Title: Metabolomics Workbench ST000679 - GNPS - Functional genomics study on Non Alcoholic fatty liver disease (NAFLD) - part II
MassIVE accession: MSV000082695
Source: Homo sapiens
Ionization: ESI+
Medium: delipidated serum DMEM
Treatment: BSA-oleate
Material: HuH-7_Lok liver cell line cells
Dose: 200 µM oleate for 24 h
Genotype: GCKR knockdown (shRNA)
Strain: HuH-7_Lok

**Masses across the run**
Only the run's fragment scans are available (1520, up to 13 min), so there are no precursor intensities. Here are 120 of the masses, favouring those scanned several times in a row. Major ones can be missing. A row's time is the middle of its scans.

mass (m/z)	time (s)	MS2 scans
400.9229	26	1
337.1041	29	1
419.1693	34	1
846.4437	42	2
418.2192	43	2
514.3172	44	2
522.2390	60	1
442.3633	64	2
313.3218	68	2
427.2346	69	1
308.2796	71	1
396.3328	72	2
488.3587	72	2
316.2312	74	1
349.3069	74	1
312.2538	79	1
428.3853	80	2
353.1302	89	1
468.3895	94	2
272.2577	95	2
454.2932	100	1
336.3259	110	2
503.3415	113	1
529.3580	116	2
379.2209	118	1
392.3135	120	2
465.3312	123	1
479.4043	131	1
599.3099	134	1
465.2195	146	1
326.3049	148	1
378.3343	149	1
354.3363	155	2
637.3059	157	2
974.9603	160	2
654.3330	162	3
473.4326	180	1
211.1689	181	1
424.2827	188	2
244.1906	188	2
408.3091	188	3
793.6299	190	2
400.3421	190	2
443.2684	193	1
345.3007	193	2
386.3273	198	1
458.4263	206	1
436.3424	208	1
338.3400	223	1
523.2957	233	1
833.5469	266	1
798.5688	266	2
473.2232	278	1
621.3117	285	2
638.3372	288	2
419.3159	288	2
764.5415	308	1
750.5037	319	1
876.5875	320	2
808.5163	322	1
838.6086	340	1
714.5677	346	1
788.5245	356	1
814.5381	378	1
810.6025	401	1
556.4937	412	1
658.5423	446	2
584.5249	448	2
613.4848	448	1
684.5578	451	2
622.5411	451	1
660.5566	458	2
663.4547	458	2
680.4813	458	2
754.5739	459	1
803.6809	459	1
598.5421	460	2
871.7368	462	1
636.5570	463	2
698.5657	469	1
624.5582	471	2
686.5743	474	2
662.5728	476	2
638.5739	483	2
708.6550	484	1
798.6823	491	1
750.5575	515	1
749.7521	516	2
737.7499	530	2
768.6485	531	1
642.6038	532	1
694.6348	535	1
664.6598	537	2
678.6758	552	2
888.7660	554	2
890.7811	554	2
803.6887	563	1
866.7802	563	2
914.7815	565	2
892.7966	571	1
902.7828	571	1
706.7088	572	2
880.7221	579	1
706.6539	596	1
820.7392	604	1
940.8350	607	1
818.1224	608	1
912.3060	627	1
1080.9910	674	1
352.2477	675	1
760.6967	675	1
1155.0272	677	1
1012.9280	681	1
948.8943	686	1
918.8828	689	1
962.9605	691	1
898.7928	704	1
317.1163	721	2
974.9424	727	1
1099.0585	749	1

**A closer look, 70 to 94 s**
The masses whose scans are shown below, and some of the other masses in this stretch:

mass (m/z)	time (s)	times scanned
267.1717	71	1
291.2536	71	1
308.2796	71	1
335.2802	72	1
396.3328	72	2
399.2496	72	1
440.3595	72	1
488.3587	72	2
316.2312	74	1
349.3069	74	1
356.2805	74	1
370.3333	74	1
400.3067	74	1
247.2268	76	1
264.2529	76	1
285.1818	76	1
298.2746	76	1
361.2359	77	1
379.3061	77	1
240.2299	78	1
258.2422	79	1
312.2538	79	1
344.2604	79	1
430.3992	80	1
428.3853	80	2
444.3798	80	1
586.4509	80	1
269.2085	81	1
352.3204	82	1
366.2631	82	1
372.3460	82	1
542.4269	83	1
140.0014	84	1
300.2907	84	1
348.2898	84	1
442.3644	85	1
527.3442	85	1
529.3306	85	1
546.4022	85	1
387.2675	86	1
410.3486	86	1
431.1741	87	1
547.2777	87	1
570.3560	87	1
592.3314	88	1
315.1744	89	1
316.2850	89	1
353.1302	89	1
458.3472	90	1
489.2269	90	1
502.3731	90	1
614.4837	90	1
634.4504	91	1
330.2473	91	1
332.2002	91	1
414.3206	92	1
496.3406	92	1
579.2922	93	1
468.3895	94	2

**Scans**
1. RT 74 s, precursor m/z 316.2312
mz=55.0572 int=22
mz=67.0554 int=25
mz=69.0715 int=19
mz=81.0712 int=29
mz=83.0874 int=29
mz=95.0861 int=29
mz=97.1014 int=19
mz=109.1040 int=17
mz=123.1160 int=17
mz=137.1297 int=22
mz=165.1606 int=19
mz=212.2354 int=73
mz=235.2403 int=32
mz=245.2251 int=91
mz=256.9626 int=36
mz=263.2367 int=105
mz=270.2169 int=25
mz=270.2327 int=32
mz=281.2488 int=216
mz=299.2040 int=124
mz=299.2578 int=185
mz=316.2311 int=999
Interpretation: Precursor loses NH3 to 299.2040. Low-mass fragments fit 97.1014 C7H13+, 95.0861 C7H11+. No confident formula. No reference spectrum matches.

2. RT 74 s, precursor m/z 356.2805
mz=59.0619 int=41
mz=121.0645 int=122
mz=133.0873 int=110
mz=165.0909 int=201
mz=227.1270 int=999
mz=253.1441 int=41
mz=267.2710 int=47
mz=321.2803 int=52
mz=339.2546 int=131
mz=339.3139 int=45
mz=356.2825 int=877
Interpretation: Precursor loses NH3 to 339.2546. Tentative formulas, best first: C20H38NO4+ 0.87. If C20H38NO4+: fragments: 339.2546 C20H35O4+, 227.1270 C12H19O4+, 165.0909 C10H13O2+, 121.0645 C8H9O+. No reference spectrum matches.

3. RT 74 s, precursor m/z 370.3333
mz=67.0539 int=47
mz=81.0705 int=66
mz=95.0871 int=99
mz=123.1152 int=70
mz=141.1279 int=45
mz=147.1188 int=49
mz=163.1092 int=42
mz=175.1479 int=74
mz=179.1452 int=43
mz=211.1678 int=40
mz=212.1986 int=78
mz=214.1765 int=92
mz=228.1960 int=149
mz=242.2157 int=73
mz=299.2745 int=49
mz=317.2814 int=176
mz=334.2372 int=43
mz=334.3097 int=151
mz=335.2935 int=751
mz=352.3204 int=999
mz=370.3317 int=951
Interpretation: C22H44NO3+; most likely C22H43NO3 as [M+H]+. No structure assigned.
Peak formulas, by exact mass:
67.0539 C5H7+
81.0705 C6H9+
141.1279 C9H17O+
175.1479 C13H19+
228.1960 C13H26NO2+
299.2745 C22H35+
334.3097 C22H40NO+ (2 H2O lost)
335.2935 C22H39O2+ (H2O + NH3 lost)
352.3204 C22H42NO2+ (H2O lost)
370.3317 C22H44NO3+ (precursor)

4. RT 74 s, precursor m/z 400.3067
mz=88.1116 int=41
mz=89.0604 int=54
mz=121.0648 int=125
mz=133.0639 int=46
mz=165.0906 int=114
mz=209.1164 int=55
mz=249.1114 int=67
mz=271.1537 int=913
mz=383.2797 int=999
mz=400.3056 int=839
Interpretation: Composition C22H42NO5+; not identified further. Likely class: Benzene and substituted derivatives.
Peak formulas, by exact mass:
121.0648 C8H9O+
133.0639 C9H9O+
165.0906 C10H13O2+
209.1164 C12H17O3+
271.1537 C14H23O5+
383.2797 C22H39O5+ (NH3 lost)
400.3056 C22H42NO5+ (precursor)

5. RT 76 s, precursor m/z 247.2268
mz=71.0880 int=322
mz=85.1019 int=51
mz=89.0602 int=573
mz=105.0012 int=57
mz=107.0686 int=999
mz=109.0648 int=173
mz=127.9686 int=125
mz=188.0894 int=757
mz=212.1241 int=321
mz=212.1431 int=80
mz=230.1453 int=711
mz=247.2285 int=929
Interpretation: Tentative composition C14H31O3+. This scan alone may not settle the call.

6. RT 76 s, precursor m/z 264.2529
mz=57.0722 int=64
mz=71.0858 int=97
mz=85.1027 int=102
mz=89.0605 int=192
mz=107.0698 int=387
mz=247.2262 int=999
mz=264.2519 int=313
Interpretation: C14H34NO3+; most likely C14H30O3 as [M+NH4]+. No structure assigned.
Peak formulas, by exact mass:
71.0858 C5H11+
107.0698 C4H11O3+
247.2262 C14H31O3+ (NH3 lost)
264.2519 C14H34NO3+ (precursor)
Ranked candidates for C14H30O3 [M+NH4]+:
2-(2-decoxyethoxy)ethanol, CCCCCCCCCCOCCOCCO 42%
2-[2-(8-methylnonoxy)ethoxy]ethanol, CC(C)CCCCCCCOCCOCCO 5%
2-[2-(3-methylnonoxy)ethoxy]ethanol, CCCCCCC(C)CCOCCOCCO 4%
2-[2-(7-methylnonoxy)ethoxy]ethanol, CCC(C)CCCCCCOCCOCCO 3%
not listed 46%

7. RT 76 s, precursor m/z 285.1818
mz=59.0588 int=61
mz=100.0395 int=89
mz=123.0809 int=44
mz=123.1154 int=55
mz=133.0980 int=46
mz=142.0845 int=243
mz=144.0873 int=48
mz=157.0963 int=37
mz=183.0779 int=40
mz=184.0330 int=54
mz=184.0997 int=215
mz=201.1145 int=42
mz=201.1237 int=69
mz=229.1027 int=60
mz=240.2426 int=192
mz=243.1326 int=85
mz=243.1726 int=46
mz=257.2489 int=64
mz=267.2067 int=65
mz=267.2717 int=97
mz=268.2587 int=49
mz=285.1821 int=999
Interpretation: Appears at about the same time as scan 6, and the two masses fit one molecule, C14H30O3, as [M+NH4]+ there and [M+K]+ here. Going by this scan only: Low-mass fragments fit 123.0809 C8H11O+, 100.0395 C4H6NO2+. No confident formula. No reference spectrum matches.

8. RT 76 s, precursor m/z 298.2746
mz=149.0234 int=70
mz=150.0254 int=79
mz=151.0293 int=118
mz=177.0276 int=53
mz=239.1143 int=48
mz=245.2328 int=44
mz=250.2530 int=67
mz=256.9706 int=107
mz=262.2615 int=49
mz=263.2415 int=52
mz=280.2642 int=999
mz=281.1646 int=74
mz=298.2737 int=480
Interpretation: C18H36NO2+; most likely C18H35NO2 as [M+H]+. No structure assigned.
Peak formulas, by exact mass:
250.2530 C17H32N+ (CH4O2 lost)
280.2642 C18H34NO+ (H2O lost)
298.2737 C18H36NO2+ (precursor)

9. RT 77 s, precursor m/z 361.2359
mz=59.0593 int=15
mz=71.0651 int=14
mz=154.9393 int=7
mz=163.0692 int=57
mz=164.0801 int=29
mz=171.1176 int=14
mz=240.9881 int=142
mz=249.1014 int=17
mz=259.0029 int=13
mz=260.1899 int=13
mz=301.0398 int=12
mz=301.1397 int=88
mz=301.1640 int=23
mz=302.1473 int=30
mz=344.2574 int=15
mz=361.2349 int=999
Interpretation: Tentative composition C20H34NaO4+. Another ion of the same compound would help confirm this.

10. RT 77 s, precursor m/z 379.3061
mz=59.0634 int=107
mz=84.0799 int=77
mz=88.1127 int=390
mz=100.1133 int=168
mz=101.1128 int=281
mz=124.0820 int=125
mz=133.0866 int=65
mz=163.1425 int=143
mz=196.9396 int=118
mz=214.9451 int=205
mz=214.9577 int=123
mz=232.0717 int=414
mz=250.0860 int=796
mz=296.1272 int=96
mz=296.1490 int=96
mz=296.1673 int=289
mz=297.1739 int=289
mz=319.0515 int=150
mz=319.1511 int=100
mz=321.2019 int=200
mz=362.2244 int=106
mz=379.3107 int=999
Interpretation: Low-mass fragments fit 133.0866 C6H13O3+, 88.1127 C5H14N+. No confident formula. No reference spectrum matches.

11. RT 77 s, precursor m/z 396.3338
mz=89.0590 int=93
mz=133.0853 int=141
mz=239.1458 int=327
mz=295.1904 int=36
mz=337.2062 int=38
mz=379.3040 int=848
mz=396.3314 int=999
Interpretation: Tentatively 2-[2-[2-[2-(2-decoxyethoxy)ethoxy]ethoxy]ethoxy]ethanol, CCCCCCCCCCOCCOCCOCCOCCOCCO or a related isomer (C20H42O6, [M+NH4]+). Likely class: Organooxygen compounds. This scan alone may not settle the call.
Peak formulas, by exact mass:
89.0590 C4H9O2+
133.0853 C6H13O3+
379.3040 C20H43O6+ (NH3 lost)
396.3314 C20H46NO6+ (precursor)

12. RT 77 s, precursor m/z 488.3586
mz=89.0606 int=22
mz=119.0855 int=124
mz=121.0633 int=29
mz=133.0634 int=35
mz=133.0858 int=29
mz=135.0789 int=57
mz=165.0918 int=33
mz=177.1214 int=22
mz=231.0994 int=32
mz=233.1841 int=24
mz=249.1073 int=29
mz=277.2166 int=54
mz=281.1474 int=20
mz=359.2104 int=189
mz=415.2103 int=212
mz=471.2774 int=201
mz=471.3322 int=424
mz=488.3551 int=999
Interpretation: Precursor loses NH3 to 471.3322. Low-mass fragments fit 165.0918 C10H13O2+, 119.0855 C9H11+. No confident formula. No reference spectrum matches.

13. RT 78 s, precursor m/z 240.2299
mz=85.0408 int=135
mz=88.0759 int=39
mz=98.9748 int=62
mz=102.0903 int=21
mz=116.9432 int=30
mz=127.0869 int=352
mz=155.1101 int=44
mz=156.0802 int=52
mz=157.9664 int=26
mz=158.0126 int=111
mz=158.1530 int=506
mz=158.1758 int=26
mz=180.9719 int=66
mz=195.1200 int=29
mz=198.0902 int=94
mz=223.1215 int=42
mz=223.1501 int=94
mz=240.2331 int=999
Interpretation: No confident formula. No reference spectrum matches.

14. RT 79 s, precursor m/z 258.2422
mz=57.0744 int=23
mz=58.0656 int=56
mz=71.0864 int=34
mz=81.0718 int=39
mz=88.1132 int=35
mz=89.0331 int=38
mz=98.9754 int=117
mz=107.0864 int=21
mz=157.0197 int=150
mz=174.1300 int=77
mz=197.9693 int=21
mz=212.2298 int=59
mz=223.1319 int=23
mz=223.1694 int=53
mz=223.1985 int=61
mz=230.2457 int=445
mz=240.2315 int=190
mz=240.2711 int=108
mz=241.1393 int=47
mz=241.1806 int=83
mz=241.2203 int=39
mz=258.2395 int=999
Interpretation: Precursor loses H2O to 240.2315. Low-mass fragments fit 71.0864 C5H11+, 58.0656 C3H8N+. No confident formula. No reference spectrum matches.

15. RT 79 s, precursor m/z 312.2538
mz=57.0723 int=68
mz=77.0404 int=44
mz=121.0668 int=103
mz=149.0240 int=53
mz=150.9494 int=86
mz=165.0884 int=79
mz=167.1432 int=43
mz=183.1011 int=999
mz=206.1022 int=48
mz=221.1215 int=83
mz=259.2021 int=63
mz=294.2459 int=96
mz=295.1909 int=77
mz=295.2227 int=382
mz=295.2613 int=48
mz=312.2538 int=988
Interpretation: Tentatively NP-40, CC(C)(C)CC(C)(C)c1ccc(OCCOCCO)cc1 (C18H30O3, [M+NH4]+).
Peak formulas, by exact mass:
167.1432 C11H19O+
183.1011 C10H15O3+
312.2538 C18H34NO3+ (precursor)
Ranked candidates for C18H30O3 [M+NH4]+:
NP-40, CC(C)(C)CC(C)(C)c1ccc(OCCOCCO)cc1 58%
2-[2-(4-octylphenoxy)ethoxy]ethanol, CCCCCCCCc1ccc(OCCOCCO)cc1 3%
not listed 39%

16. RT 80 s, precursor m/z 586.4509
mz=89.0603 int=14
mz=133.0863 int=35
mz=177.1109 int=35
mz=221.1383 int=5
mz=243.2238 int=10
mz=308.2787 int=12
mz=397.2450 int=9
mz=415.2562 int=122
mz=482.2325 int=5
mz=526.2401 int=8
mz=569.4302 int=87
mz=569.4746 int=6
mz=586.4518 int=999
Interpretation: Low-mass fragments fit 133.0863 C6H13O3+, 89.0603 C4H9O2+. Often a marker: 133.0863 (polyethylene glycol unit); isomers are possible. No confident formula. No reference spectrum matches.

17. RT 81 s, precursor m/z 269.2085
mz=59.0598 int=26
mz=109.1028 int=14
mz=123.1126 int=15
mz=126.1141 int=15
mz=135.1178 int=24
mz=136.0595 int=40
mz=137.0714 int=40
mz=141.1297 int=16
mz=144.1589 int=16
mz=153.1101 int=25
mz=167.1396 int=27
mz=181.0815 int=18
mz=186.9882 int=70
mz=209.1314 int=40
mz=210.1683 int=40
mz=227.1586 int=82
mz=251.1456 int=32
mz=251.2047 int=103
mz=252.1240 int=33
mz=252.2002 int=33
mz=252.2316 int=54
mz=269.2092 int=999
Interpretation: Tentative composition C14H30NaO3+. Another ion of the same compound would help confirm this.

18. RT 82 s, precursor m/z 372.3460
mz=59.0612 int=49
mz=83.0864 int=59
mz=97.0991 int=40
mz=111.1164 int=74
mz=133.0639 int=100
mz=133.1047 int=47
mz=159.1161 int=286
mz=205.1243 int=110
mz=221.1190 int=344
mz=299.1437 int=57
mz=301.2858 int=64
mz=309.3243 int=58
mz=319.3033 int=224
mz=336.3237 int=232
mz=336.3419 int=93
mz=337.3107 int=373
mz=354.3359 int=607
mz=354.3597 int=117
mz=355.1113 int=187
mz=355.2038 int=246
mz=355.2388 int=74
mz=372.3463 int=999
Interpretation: Precursor loses H2O to 354.3359, 2 H2O to 336.3237. Low-mass fragments fit 111.1164 C8H15+, 83.0864 C6H11+, 59.0612 C2H7N2+. No confident formula. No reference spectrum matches.

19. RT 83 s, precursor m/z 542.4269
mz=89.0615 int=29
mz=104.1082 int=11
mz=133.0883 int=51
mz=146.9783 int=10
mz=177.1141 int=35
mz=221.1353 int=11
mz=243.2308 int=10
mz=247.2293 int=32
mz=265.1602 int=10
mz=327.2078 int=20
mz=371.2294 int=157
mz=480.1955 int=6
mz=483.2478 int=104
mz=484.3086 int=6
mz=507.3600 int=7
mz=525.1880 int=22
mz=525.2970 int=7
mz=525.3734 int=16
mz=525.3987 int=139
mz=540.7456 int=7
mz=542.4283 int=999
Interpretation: Composition C27H60NO9+; not identified further.
Peak formulas, by exact mass:
177.1141 C11H15NO+•
243.2308 C15H31O2+
247.2293 C17H29N+•
371.2294 C16H35O9+
525.3987 C27H57O9+ (NH3 lost)
542.4283 C27H60NO9+ (precursor)

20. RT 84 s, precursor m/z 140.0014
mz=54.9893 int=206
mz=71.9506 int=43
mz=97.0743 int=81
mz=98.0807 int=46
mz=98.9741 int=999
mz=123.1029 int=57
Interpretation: Reads as inorganic or metal-containing ion.

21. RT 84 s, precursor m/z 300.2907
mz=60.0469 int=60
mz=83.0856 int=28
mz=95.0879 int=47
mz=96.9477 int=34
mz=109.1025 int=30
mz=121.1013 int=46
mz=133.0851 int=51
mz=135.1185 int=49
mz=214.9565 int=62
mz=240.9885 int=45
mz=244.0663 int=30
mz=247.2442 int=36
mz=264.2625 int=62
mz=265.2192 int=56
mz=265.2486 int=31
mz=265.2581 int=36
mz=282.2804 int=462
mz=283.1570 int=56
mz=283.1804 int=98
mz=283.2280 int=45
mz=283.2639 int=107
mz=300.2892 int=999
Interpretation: Composition C18H38NO2+; not identified further.
Peak formulas, by exact mass:
83.0856 C6H11+
121.1013 C9H13+
282.2804 C18H36NO+ (H2O lost)
283.2639 C18H35O2+ (NH3 lost)
300.2892 C18H38NO2+ (precursor)

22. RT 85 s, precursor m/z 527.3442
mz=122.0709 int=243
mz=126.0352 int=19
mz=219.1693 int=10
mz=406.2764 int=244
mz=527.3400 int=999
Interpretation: C30H47N4O2S+; most likely C30H47N4O2S as [M]+. No structure assigned.
Peak formulas, by exact mass:
122.0709 C6H8N3+
527.3400 C30H47N4O2S+ (precursor)
Ranked candidates for C30H47N4O2S [M]+:
CCCCCC=CCC=CCCCCCCCC(=O)OCCc1sc[n+](Cc2cnc(C)nc2N)c1C (in silico) 13%
CCCCCC=CCC=CCCCCCCCC(=O)Nc1nc(C)ncc1C[n+]1csc(CCO)c1C (in silico) 6%
not listed 81%

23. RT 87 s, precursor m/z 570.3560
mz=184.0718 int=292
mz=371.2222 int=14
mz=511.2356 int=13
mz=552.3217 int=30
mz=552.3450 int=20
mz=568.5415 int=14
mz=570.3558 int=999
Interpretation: Tentative formulas, best first: C32H48N3O6+ 0.13. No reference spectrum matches.

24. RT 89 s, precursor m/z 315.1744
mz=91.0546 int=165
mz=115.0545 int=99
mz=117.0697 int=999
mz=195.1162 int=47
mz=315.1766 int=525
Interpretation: Tentative composition C23H23O+.
Peak formulas, by exact mass:
91.0546 C7H7+
115.0545 C9H7+
117.0697 C9H9+
195.1162 C15H15+
315.1766 C23H23O+ (precursor)

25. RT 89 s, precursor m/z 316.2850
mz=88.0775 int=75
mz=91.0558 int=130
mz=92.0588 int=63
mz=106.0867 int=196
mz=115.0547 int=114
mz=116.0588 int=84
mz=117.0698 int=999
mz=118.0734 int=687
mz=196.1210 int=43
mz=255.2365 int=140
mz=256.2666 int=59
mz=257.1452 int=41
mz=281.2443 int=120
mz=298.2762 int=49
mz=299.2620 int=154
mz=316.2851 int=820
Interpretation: Composition C18H38NO3+; not identified further. This scan alone may not settle the call.

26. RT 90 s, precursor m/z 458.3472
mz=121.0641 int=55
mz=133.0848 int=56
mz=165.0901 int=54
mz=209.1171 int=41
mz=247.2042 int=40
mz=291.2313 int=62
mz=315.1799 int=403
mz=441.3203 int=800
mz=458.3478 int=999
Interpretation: C25H48NO6+; most likely C25H44O6 as [M+NH4]+. No structure assigned.
Peak formulas, by exact mass:
121.0641 C8H9O+
209.1171 C12H17O3+
315.1799 C16H27O6+
441.3203 C25H45O6+ (NH3 lost)
458.3478 C25H48NO6+ (precursor)
Ranked candidates for C25H44O6 [M+NH4]+:
CCCCCCC(C)(C)c1ccc(OCCOCCOCCOCCOCCO)cc1 50%
CCCCCCCCCc1ccc(OCCOCCOCCOCCOCCO)cc1 6%
CCC(C)CCC(CC)c1ccc(OCCOCCOCCOCCOCCO)cc1 4%
CCCCCC(C)(CC)c1ccc(OCCOCCOCCOCCOCCO)cc1 4%
not listed 36%

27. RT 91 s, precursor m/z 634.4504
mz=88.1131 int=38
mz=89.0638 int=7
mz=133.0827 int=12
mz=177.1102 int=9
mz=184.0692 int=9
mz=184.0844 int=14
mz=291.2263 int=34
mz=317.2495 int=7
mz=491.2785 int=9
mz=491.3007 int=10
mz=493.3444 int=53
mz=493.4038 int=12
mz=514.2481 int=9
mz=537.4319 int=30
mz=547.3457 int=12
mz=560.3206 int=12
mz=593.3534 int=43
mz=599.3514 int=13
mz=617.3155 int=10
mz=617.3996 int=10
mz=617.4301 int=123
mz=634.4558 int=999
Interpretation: Tentative composition C33H64NO10+. This scan alone may not settle the call.

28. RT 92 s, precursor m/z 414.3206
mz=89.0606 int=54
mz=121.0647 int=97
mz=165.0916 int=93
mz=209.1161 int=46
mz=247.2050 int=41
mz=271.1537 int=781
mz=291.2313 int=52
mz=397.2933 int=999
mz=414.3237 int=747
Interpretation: C23H44NO5+; most likely C23H40O5 as [M+NH4]+. No structure assigned.
Peak formulas, by exact mass:
121.0647 C8H9O+
165.0916 C10H13O2+
271.1537 C14H23O5+
397.2933 C23H41O5+ (NH3 lost)
414.3237 C23H44NO5+ (precursor)

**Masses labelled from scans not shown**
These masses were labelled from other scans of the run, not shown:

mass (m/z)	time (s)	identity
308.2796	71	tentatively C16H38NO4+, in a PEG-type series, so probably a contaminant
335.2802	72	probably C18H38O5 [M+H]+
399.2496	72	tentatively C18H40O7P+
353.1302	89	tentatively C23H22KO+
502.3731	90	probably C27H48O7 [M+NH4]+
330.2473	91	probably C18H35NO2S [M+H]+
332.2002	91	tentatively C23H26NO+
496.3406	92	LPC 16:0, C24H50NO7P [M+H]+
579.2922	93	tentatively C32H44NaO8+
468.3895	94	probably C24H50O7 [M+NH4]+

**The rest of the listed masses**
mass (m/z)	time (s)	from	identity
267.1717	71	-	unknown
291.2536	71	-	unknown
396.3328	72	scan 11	tentatively 2-[2-[2-[2-(2-decoxyethoxy)ethoxy]ethoxy]ethoxy]ethanol or an isomer, C20H42O6 [M+NH4]+, usually a lab contaminant
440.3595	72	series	likely a PEG-type polymer or detergent, in a series 44.026 Da apart in neutral mass
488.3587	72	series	likely a PEG-type polymer or detergent, in a series 44.026 Da apart in neutral mass
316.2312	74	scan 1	unknown
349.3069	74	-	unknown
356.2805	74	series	likely a PEG-type polymer or detergent, in a series 44.026 Da apart in neutral mass
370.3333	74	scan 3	probably C22H43NO3 [M+H]+
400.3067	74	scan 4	C22H42NO5+, in a PEG-type series, so probably a contaminant
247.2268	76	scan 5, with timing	probably [M+H]+ of the molecule that gives 264.2529 (C14H30O3), in a PEG-type series, so probably a contaminant
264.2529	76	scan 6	probably C14H30O3 [M+NH4]+, in a PEG-type series, so probably a contaminant
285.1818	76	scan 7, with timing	probably [M+K]+ of the molecule that gives 264.2529 (C14H30O3), in a PEG-type series, so probably a contaminant
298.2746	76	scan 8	probably C18H35NO2 [M+H]+
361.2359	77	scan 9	tentatively C20H34NaO4+
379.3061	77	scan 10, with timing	probably [M+H]+ of the molecule that gives 396.3328 (C20H42O6), usually a lab contaminant
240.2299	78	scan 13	unknown
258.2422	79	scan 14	unknown
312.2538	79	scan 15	tentatively NP-40, C18H30O3 [M+NH4]+, usually a lab contaminant
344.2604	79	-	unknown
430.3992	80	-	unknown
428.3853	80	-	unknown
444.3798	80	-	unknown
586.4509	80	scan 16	unknown
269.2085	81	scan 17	tentatively C14H30NaO3+
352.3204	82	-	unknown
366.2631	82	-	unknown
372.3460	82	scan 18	unknown
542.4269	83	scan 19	C27H60NO9+
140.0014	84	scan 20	probably an inorganic or metal-containing ion
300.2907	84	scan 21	C18H38NO2+
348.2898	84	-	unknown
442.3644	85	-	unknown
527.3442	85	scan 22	probably C30H47N4O2S [M]+
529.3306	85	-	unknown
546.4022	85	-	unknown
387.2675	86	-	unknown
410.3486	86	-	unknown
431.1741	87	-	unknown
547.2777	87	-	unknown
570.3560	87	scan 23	unknown
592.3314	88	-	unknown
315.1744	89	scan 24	tentatively C23H23O+
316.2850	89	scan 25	probably C18H38NO3+
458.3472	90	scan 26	probably C25H44O6 [M+NH4]+
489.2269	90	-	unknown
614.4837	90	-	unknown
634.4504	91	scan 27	tentatively C33H64NO10+
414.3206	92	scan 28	probably C23H40O5 [M+NH4]+

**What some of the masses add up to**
- At 72 s, 2 masses probably come from one molecule, tentatively 2-[2-[2-[2-(2-decoxyethoxy)ethoxy]ethoxy]ethoxy]ethanol or an isomer (C20H42O6), usually a lab contaminant: 396.3328 [M+NH4]+ and 379.3061 [M+H]+.
- At 76 s, 3 masses probably come from one molecule, C14H30O3, in a PEG-type series, so probably a contaminant: 264.2529 [M+NH4]+, 247.2268 [M+H]+ and 285.1818 [M+K]+.